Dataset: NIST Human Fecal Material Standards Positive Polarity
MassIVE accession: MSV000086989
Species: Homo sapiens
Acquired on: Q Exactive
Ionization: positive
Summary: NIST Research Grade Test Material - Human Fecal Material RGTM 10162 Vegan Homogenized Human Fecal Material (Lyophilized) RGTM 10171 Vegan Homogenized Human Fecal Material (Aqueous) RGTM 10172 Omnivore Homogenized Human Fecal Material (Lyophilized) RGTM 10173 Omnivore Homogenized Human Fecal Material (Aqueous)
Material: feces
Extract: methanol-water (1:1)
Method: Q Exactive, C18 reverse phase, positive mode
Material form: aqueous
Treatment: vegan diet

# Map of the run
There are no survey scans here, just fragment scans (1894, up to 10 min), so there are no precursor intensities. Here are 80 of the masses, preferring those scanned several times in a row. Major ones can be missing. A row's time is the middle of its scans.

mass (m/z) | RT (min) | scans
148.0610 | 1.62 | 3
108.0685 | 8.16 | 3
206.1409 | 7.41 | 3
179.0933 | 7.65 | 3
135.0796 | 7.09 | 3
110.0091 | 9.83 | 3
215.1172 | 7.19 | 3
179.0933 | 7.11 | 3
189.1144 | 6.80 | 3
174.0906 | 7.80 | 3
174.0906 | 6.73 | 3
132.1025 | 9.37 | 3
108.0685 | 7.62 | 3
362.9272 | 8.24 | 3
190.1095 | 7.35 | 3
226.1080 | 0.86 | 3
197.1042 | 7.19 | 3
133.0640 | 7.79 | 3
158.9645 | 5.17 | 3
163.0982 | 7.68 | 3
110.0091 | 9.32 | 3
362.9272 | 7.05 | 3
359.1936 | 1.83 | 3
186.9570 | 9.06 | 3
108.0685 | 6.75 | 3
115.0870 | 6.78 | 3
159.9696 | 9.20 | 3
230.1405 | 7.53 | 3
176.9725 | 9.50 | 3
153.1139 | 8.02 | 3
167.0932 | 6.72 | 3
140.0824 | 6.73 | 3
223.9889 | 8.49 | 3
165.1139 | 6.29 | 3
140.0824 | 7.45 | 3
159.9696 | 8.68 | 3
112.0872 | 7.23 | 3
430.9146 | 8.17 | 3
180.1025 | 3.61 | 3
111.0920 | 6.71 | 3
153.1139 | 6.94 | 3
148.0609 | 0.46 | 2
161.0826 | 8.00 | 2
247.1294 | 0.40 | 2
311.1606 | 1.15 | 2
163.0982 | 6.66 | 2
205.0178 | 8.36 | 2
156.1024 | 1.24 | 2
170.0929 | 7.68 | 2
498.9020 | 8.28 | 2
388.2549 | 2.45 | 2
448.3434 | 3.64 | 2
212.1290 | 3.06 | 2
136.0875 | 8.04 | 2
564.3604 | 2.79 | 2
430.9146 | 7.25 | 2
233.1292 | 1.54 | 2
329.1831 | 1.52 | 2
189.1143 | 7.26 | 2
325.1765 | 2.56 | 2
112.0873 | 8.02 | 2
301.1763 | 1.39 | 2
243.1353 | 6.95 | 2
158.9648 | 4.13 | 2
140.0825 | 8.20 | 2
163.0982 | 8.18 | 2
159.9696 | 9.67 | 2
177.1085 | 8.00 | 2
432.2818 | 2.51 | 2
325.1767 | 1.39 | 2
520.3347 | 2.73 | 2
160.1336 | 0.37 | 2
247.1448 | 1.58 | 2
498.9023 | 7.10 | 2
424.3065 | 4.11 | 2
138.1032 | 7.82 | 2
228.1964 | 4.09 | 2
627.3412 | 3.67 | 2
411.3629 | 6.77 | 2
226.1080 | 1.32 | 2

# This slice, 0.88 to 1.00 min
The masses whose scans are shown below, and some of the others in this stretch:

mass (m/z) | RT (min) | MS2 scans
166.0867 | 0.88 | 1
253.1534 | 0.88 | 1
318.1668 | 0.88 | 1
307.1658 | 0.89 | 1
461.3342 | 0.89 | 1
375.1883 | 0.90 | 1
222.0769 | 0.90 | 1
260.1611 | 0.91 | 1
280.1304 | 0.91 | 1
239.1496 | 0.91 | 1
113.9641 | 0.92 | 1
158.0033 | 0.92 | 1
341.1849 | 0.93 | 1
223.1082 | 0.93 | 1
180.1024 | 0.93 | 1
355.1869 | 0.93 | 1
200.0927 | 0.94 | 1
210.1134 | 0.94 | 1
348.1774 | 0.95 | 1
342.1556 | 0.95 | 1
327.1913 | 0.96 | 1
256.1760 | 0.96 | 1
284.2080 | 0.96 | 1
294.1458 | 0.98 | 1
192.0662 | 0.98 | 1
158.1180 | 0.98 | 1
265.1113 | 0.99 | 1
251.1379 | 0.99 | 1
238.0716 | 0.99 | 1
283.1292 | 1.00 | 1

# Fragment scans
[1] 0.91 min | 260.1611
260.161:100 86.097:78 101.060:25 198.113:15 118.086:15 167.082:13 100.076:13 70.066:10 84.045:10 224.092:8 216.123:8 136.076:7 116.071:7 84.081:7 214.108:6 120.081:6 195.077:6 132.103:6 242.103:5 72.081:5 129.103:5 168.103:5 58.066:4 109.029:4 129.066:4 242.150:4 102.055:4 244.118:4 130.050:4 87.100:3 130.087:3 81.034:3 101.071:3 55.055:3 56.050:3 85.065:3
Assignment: Best ion formula, uncertain: C11H22N3O4+.
Peak assignments:
m/z 58.066 C3H8N+
m/z 70.066 C4H8N+
m/z 72.081 C4H10N+
m/z 81.034 C5H5O+
m/z 84.045 C4H6NO+
m/z 84.081 C5H10N+
m/z 86.097 C5H12N+
m/z 100.076 C5H10NO+
m/z 101.060 C5H9O2+
m/z 101.071 C4H9N2O+
m/z 102.055 C4H8NO2+
m/z 109.029 C6H5O2+
m/z 116.071 C5H10NO2+
m/z 118.086 C5H12NO2+
m/z 120.081 C8H10N+
m/z 129.066 C5H9N2O2+
m/z 129.103 C6H13N2O+
m/z 130.050 C5H8NO3+
m/z 130.087 C6H12NO2+
m/z 132.103 C6H14NO2+
m/z 136.076 C8H10NO+
m/z 167.082 C8H11N2O2+
m/z 168.103 C9H14NO2+ (C2H8N2O2 lost)
m/z 198.113 C10H16NO3+ (CH6N2O lost)
m/z 214.108 C10H16NO4+ (CH6N2 lost)
m/z 216.123 C10H18NO4+ (CH4N2 lost)
m/z 242.150 C11H20N3O3+ (H2O lost)
m/z 260.161 C11H22N3O4+ (precursor)

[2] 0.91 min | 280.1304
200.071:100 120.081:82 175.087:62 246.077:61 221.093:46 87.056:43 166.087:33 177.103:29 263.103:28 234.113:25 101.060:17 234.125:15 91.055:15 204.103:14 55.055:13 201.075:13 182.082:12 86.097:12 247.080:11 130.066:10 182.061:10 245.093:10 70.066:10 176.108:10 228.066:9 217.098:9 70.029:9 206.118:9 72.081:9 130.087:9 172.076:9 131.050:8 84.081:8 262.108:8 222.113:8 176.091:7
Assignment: Neutral formula C13H17N3O4 ([M+H]+); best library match asparaginyl-phenylalanine, SMILES NC(=O)CC(N)C(=O)NC(Cc1ccccc1)C(=O)O. Stereochemistry is not determined. (Carboxylic acids and derivatives).
Peak assignments:
m/z 70.029 C3H4NO+
m/z 70.066 C4H8N+
m/z 72.081 C4H10N+
m/z 84.081 C5H10N+
m/z 86.097 C5H12N+
m/z 87.056 C3H7N2O+
m/z 91.055 C7H7+ benzyl/tropylium
m/z 120.081 C8H10N+ phenylalanine immonium
m/z 130.066 C9H8N+
m/z 130.087 C6H12NO2+
m/z 131.050 C9H7O+
m/z 166.087 C9H12NO2+ (piece *NC(Cc1ccccc1)C(=O)O)
m/z 172.076 C11H10NO+
m/z 175.087 C10H11N2O+
m/z 177.103 C10H13N2O+
m/z 182.061 C12H8NO+
m/z 200.071 C12H10NO2+
m/z 217.098 C12H13N2O2+ (CH5NO2 lost)
m/z 221.093 C11H13N2O3+ (piece *C(N)C(=O)NC(Cc1ccccc1)C(=O)O)
m/z 234.125 C12H16N3O2+ (CH2O2 lost)
m/z 245.093 C13H13N2O3+ (H2O + NH3 lost)
m/z 263.103 C13H15N2O4+ (NH3 lost)

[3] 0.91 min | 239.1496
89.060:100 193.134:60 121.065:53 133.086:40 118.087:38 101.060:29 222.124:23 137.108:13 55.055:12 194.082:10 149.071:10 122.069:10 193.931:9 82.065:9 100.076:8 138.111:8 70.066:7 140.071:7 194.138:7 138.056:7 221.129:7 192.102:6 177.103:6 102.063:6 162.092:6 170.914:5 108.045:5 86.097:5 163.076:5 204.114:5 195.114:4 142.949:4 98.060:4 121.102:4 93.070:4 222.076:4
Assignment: Best ion formula, uncertain: C10H23O6+.
Possible structures for C10H22O6 [M+H]+ (probability):
pentaethylene glycol, OCCOCCOCCOCCOCCO, p=0.45
not listed, p=0.55
Peak assignments:
m/z 55.055 C4H7+
m/z 89.060 C4H9O2+
m/z 93.070 C7H9+
m/z 101.060 C5H9O2+
m/z 121.065 C8H9O+
m/z 121.102 C9H13+
m/z 133.086 C6H13O3+

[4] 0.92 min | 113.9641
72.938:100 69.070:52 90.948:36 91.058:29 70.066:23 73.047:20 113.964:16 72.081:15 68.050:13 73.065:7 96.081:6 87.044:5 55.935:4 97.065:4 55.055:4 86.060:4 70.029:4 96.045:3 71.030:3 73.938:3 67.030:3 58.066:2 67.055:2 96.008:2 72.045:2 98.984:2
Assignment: Likely iron adduct ion: FeC2H4NO+.

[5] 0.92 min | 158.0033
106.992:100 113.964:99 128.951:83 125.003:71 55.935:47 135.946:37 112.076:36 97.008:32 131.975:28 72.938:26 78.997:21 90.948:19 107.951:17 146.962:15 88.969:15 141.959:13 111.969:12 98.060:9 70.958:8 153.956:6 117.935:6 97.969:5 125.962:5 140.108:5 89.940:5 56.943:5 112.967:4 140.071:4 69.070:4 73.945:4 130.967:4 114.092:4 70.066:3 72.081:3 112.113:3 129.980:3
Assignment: Reads as inorganic or metal-containing ion.

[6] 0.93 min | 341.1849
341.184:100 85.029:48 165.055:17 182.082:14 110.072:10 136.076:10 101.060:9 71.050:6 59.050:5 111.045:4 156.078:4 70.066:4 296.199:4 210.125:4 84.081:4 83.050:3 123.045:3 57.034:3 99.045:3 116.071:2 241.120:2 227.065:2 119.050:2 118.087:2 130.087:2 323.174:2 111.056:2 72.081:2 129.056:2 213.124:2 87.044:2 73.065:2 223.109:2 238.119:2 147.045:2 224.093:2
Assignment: Small ions: 136.076 C8H10NO+, 123.045 C7H7O2+, 116.071 C5H10NO2+, 111.045 C6H7O2+, 110.072 C5H8N3+, 101.060 C5H9O2+, 99.045 C5H7O2+, 85.029 C4H5O2+, 84.081 C5H10N+, 83.050 C5H7O+, 71.050 C4H7O+, 70.066 C4H8N+, 59.050 C3H7O+, 57.034 C3H5O+.

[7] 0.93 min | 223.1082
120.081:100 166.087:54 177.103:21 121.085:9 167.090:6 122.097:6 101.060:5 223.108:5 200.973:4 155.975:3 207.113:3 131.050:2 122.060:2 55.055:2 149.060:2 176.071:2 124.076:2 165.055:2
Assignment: [M+H]+, C11H14N2O3, NCC(=O)NC(Cc1ccccc1)C(=O)O, Glycyl-L-phenylalanine [level 2]. (Organic acids and derivatives / Carboxylic acids and derivatives).
Peak assignments:
m/z 55.055 C4H7+
m/z 101.060 C5H9O2+
m/z 120.081 C8H10N+ phenylalanine immonium
m/z 122.097 C8H12N+
m/z 131.050 C9H7O+ (C2H8N2O2 lost)
m/z 149.060 C9H9O2+ (piece *C(Cc1ccccc1)C(=O)O)
m/z 165.055 C9H9O3+ (C2H6N2 lost)
m/z 166.087 C9H12NO2+ (piece *NC(Cc1ccccc1)C(=O)O)
m/z 176.071 C10H10NO2+ (CH5NO lost)
m/z 177.103 C10H13N2O+ (CH2O2 lost)
m/z 223.108 C11H15N2O3+ (precursor)

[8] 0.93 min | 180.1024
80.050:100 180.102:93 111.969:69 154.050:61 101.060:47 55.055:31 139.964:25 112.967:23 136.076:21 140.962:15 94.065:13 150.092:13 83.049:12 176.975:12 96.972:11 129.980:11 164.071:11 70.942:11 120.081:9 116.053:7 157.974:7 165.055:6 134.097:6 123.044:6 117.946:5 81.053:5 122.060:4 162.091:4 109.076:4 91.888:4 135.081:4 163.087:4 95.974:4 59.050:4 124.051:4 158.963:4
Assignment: [M]+ of C10H14NO2; best candidate, uncertain: carboxybutylpyridinium, O=C(O)CCCC[n+]1ccccc1.
Possible structures for C10H14NO2 [M]+ (probability):
carboxybutylpyridinium, O=C(O)CCCC[n+]1ccccc1, p=0.59
not listed, p=0.41
Peak assignments:
m/z 55.055 C4H7+
m/z 80.050 C5H6N+
m/z 83.049 C5H7O+ (C5H7NO lost)
m/z 94.065 C6H8N+ (C4H6O2 lost)
m/z 101.060 C5H9O2+ (C5H5N lost)
m/z 120.081 C8H10N+ (C2H4O2 lost)
m/z 122.060 C7H8NO+ (C3H6O lost)
m/z 123.044 C7H7O2+ (C3H7N lost)
m/z 134.097 C9H12N+ (CH2O2 lost)
m/z 136.076 C8H10NO+ (C2H4O lost)
m/z 150.092 C9H12NO+ (CH2O lost)
m/z 162.091 C10H12NO+ (H2O lost)
m/z 164.071 C9H10NO2+ (CH4 lost)
m/z 180.102 C10H14NO2+ (precursor)

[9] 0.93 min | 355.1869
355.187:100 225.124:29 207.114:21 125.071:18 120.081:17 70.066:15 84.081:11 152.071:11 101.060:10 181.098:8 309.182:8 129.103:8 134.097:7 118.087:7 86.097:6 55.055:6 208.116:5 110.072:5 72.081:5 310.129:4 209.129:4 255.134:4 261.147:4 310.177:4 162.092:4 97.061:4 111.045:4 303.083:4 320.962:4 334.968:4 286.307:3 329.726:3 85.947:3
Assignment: Ion C17H27N2O6+; neutral C17H26N2O6, RDBE 6; structure open.
Peak assignments:
m/z 55.055 C4H7+
m/z 70.066 C4H8N+
m/z 72.081 C4H10N+
m/z 84.081 C5H10N+
m/z 86.097 C5H12N+
m/z 101.060 C5H9O2+
m/z 111.045 C6H7O2+
m/z 118.087 C5H12NO2+
m/z 120.081 C8H10N+
m/z 125.071 C6H9N2O+
m/z 129.103 C6H13N2O+
m/z 134.097 C9H12N+
m/z 152.071 C8H10NO2+
m/z 162.092 C10H12NO+
m/z 181.098 C9H13N2O2+
m/z 207.114 C11H15N2O2+
m/z 209.129 C11H17N2O2+
m/z 225.124 C11H17N2O3+
m/z 255.134 C12H19N2O4+
m/z 309.182 C16H25N2O4+ (CH2O2 lost)
m/z 310.129 C15H20NO6+ (C2H7N lost)
m/z 355.187 C17H27N2O6+ (precursor)

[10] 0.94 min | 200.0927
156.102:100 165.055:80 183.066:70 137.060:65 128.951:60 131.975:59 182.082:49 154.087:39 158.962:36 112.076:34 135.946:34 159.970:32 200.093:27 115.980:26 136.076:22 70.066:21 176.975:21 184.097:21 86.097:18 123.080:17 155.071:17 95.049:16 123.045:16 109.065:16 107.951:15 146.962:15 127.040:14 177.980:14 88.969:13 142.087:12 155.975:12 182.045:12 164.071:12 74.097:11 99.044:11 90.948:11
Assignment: Composition C9H14NO4+; not identified further.
Peak assignments:
m/z 70.066 C4H8N+
m/z 86.097 C5H12N+
m/z 95.049 C6H7O+
m/z 99.044 C5H7O2+
m/z 109.065 C7H9O+ (C2H5NO3 lost)
m/z 112.076 C6H10NO+ (C3H4O3 lost)
m/z 123.045 C7H7O2+ (C2H7NO2 lost)
m/z 127.040 C6H7O3+ (C3H7NO lost)
m/z 136.076 C8H10NO+ (CH2O2 + H2O lost)
m/z 137.060 C8H9O2+ (CH5NO2 lost)
m/z 142.087 C7H12NO2+ (C2H2O2 lost)
m/z 154.087 C8H12NO2+ (CH2O2 lost)
m/z 155.071 C8H11O3+ (CH3NO lost)
m/z 156.102 C8H14NO2+ (CO2 lost)
m/z 164.071 C9H10NO2+ (2 H2O lost)
m/z 165.055 C9H9O3+ (H2O + NH3 lost)
m/z 182.082 C9H12NO3+ (H2O lost)
m/z 183.066 C9H11O4+ (NH3 lost)
m/z 200.093 C9H14NO4+ (precursor)

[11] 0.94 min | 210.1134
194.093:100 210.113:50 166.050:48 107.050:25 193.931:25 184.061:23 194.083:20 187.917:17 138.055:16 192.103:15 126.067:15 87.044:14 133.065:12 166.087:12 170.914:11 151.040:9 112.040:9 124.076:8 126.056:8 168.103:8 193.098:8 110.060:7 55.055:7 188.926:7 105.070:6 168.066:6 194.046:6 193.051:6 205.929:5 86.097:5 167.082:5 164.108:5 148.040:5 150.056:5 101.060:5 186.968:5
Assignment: Composition C11H16NO3+; not identified further. This scan alone may not settle the call.

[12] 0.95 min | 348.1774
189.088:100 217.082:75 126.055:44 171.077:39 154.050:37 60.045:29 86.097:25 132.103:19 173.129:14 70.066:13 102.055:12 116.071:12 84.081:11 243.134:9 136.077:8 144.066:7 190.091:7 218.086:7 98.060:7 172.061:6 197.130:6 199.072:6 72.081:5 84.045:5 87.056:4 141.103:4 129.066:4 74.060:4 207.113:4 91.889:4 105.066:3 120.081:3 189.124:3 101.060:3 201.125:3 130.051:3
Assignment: Likely formula C14H25N3O7 ([M+H]+, ion C14H26N3O7+). Class: Carboxylic acids and derivatives.
Possible structures for C14H25N3O7 [M+H]+ (probability):
Ser-Glu-Leu, CC(C)CC(NC(=O)C(CCC(=O)O)NC(=O)C(N)CO)C(=O)O, p=0.24
Ser-Glu-Ile, CCC(C)C(NC(=O)C(CCC(=O)O)NC(=O)C(N)CO)C(=O)O, p=0.07
not listed, p=0.69
Peak assignments:
m/z 60.045 C2H6NO+
m/z 70.066 C4H8N+
m/z 72.081 C4H10N+
m/z 74.060 C3H8NO+
m/z 84.045 C4H6NO+
m/z 84.081 C5H10N+
m/z 86.097 C5H12N+
m/z 87.056 C3H7N2O+
m/z 98.060 C5H8NO+
m/z 102.055 C4H8NO2+
m/z 116.071 C5H10NO2+
m/z 126.055 C6H8NO2+
m/z 129.066 C5H9N2O2+
m/z 132.103 C6H14NO2+
m/z 136.077 C8H10NO+
m/z 141.103 C7H13N2O+
m/z 144.066 C6H10NO3+
m/z 154.050 C7H8NO3+
m/z 171.077 C7H11N2O3+
m/z 172.061 C7H10NO4+
m/z 173.129 C8H17N2O2+
m/z 189.088 C7H13N2O4+
m/z 197.130 C10H17N2O2+
m/z 199.072 C8H11N2O4+
m/z 207.113 C11H15N2O2+
m/z 217.082 C8H13N2O5+
m/z 243.134 C11H19N2O4+

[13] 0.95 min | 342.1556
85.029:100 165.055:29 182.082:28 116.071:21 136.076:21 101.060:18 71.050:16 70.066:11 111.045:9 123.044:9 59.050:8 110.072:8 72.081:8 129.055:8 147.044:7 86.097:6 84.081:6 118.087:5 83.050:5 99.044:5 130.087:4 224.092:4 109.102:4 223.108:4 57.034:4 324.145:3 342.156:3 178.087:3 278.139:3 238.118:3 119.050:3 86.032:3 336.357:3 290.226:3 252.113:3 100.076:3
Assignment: Composition C16H24NO7+; not identified further.
Peak assignments:
m/z 59.050 C3H7O+
m/z 70.066 C4H8N+
m/z 71.050 C4H7O+
m/z 72.081 C4H10N+
m/z 83.050 C5H7O+
m/z 84.081 C5H10N+
m/z 85.029 C4H5O2+
m/z 86.097 C5H12N+
m/z 99.044 C5H7O2+
m/z 101.060 C5H9O2+
m/z 111.045 C6H7O2+
m/z 116.071 C5H10NO2+
m/z 118.087 C5H12NO2+
m/z 123.044 C7H7O2+
m/z 129.055 C6H9O3+
m/z 130.087 C6H12NO2+
m/z 136.076 C8H10NO+
m/z 147.044 C9H7O2+
m/z 165.055 C9H9O3+
m/z 182.082 C9H12NO3+
m/z 224.092 C11H14NO4+
m/z 342.156 C16H24NO7+ (precursor)

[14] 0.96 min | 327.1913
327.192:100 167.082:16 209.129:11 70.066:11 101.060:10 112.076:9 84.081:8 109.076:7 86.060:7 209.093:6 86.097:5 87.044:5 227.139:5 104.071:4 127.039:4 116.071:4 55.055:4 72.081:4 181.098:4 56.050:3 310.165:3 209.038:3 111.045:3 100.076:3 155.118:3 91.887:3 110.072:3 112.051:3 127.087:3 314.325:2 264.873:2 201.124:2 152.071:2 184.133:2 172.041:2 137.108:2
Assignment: Likely formula C16H26N2O5 ([M+H]+, ion C16H27N2O5+).
Possible structures for C16H26N2O5 [M+H]+ (probability):
CC(C)(C)OC(=O)N1CCCC(C(=O)N2CCCC2C(=O)O)C1, p=0.43
not listed, p=0.57
Peak assignments:
m/z 55.055 C4H7+
m/z 56.050 C3H6N+
m/z 70.066 C4H8N+
m/z 72.081 C4H10N+
m/z 84.081 C5H10N+
m/z 86.060 C4H8NO+
m/z 86.097 C5H12N+
m/z 87.044 C4H7O2+
m/z 100.076 C5H10NO+
m/z 101.060 C5H9O2+
m/z 104.071 C4H10NO2+
m/z 109.076 C6H9N2+
m/z 111.045 C6H7O2+
m/z 112.076 C6H10NO+
m/z 116.071 C5H10NO2+
m/z 127.039 C6H7O3+
m/z 127.087 C6H11N2O+
m/z 137.108 C8H13N2+
m/z 152.071 C8H10NO2+
m/z 155.118 C8H15N2O+
m/z 167.082 C8H11N2O2+
m/z 172.041 C10H6NO2+
m/z 181.098 C9H13N2O2+
m/z 184.133 C10H18NO2+
m/z 201.124 C9H17N2O3+
m/z 209.093 C10H13N2O3+
m/z 209.129 C11H17N2O2+
m/z 227.139 C11H19N2O3+
m/z 310.165 C16H24NO5+ (NH3 lost)
m/z 327.192 C16H27N2O5+ (precursor)

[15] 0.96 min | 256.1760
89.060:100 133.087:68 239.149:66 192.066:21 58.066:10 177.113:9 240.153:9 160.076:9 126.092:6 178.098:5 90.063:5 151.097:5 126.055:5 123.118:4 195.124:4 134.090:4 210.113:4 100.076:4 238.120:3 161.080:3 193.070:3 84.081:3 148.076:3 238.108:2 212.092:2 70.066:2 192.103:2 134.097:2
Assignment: [M+NH4]+ of C10H22O6, probably pentaethylene glycol, OCCOCCOCCOCCOCCO. Class: Organooxygen compounds.
Possible structures for C10H22O6 [M+NH4]+ (probability):
pentaethylene glycol, OCCOCCOCCOCCOCCO, p=0.87
not listed, p=0.13
Peak assignments:
m/z 89.060 C4H9O2+ (piece *CCOCCO)
m/z 123.118 C9H15+
m/z 133.087 C6H13O3+ (piece *CCOCCOCCO)
m/z 151.097 C6H15O4+ (piece *OCCOCCOCCO)
m/z 177.113 C8H17O4+ (piece *CCOCCOCCOCCO)
m/z 239.149 C10H23O6+ (NH3 lost)

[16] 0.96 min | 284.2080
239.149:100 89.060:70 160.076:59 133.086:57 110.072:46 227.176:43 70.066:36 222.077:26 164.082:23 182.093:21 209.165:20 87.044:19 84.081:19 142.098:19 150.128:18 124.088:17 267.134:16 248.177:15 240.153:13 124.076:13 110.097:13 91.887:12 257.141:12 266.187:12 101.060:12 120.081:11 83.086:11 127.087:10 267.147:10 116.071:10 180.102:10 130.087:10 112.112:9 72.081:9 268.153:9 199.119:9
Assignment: Best ion formula, uncertain: C12H30NO6+. This spectrum alone may not be enough to confirm it.
Peak assignments:
m/z 83.086 C6H11+
m/z 87.044 C4H7O2+
m/z 89.060 C4H9O2+
m/z 101.060 C5H9O2+
m/z 133.086 C6H13O3+
m/z 150.128 C10H16N+
m/z 239.149 C10H23O6+ (C2H7N lost)

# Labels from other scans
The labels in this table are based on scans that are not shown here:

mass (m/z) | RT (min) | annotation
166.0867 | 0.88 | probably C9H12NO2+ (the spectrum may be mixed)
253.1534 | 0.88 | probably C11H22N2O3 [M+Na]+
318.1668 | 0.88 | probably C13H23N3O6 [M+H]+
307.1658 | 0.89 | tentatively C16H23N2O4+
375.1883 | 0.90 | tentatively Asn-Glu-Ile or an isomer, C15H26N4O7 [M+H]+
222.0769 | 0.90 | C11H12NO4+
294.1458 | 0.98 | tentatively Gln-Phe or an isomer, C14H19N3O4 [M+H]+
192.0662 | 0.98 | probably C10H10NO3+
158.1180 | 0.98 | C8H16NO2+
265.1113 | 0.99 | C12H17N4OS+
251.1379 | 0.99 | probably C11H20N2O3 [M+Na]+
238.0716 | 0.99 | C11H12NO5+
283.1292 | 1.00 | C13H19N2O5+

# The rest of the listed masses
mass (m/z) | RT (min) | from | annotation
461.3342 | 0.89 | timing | probably [2M+H]+ of the molecule that gives 253.1534 (C11H22N2O3)
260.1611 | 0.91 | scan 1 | tentatively C11H22N3O4+
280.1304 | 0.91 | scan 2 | putatively asparaginyl-phenylalanine, C13H17N3O4 [M+H]+
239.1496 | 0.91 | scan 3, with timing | probably [M+H]+ of the molecule that gives 256.1760 (likely pentaethylene glycol), usually a lab contaminant
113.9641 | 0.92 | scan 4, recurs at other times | probably an iron adduct ion (perhaps background, or a peak's tail)
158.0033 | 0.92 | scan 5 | probably an inorganic or metal-containing ion
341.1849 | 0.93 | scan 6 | unknown
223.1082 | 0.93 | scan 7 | putatively Glycyl-L-phenylalanine, C11H14N2O3 [M+H]+
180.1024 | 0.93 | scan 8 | tentatively carboxybutylpyridinium, C10H14NO2 [M]+
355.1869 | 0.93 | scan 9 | C17H27N2O6+
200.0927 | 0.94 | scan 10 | C9H14NO4+
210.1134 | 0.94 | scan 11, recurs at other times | probably C11H16NO3+ (perhaps background, or a peak's tail)
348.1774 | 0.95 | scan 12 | probably C14H25N3O7 [M+H]+
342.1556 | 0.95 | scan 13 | C16H24NO7+
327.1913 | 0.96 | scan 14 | probably C16H26N2O5 [M+H]+
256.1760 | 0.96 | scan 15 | likely pentaethylene glycol, C10H22O6 [M+NH4]+, usually a lab contaminant
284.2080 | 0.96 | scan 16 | tentatively C12H30NO6+

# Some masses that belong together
- At 0.88 min, 2 masses probably come from one molecule, C11H22N2O3: 253.1534 [M+Na]+ and 461.3342 [2M+H]+.
- At 0.96 min, 2 masses probably come from one molecule, likely pentaethylene glycol (C10H22O6), usually a lab contaminant: 256.1760 [M+NH4]+ and 239.1496 [M+H]+.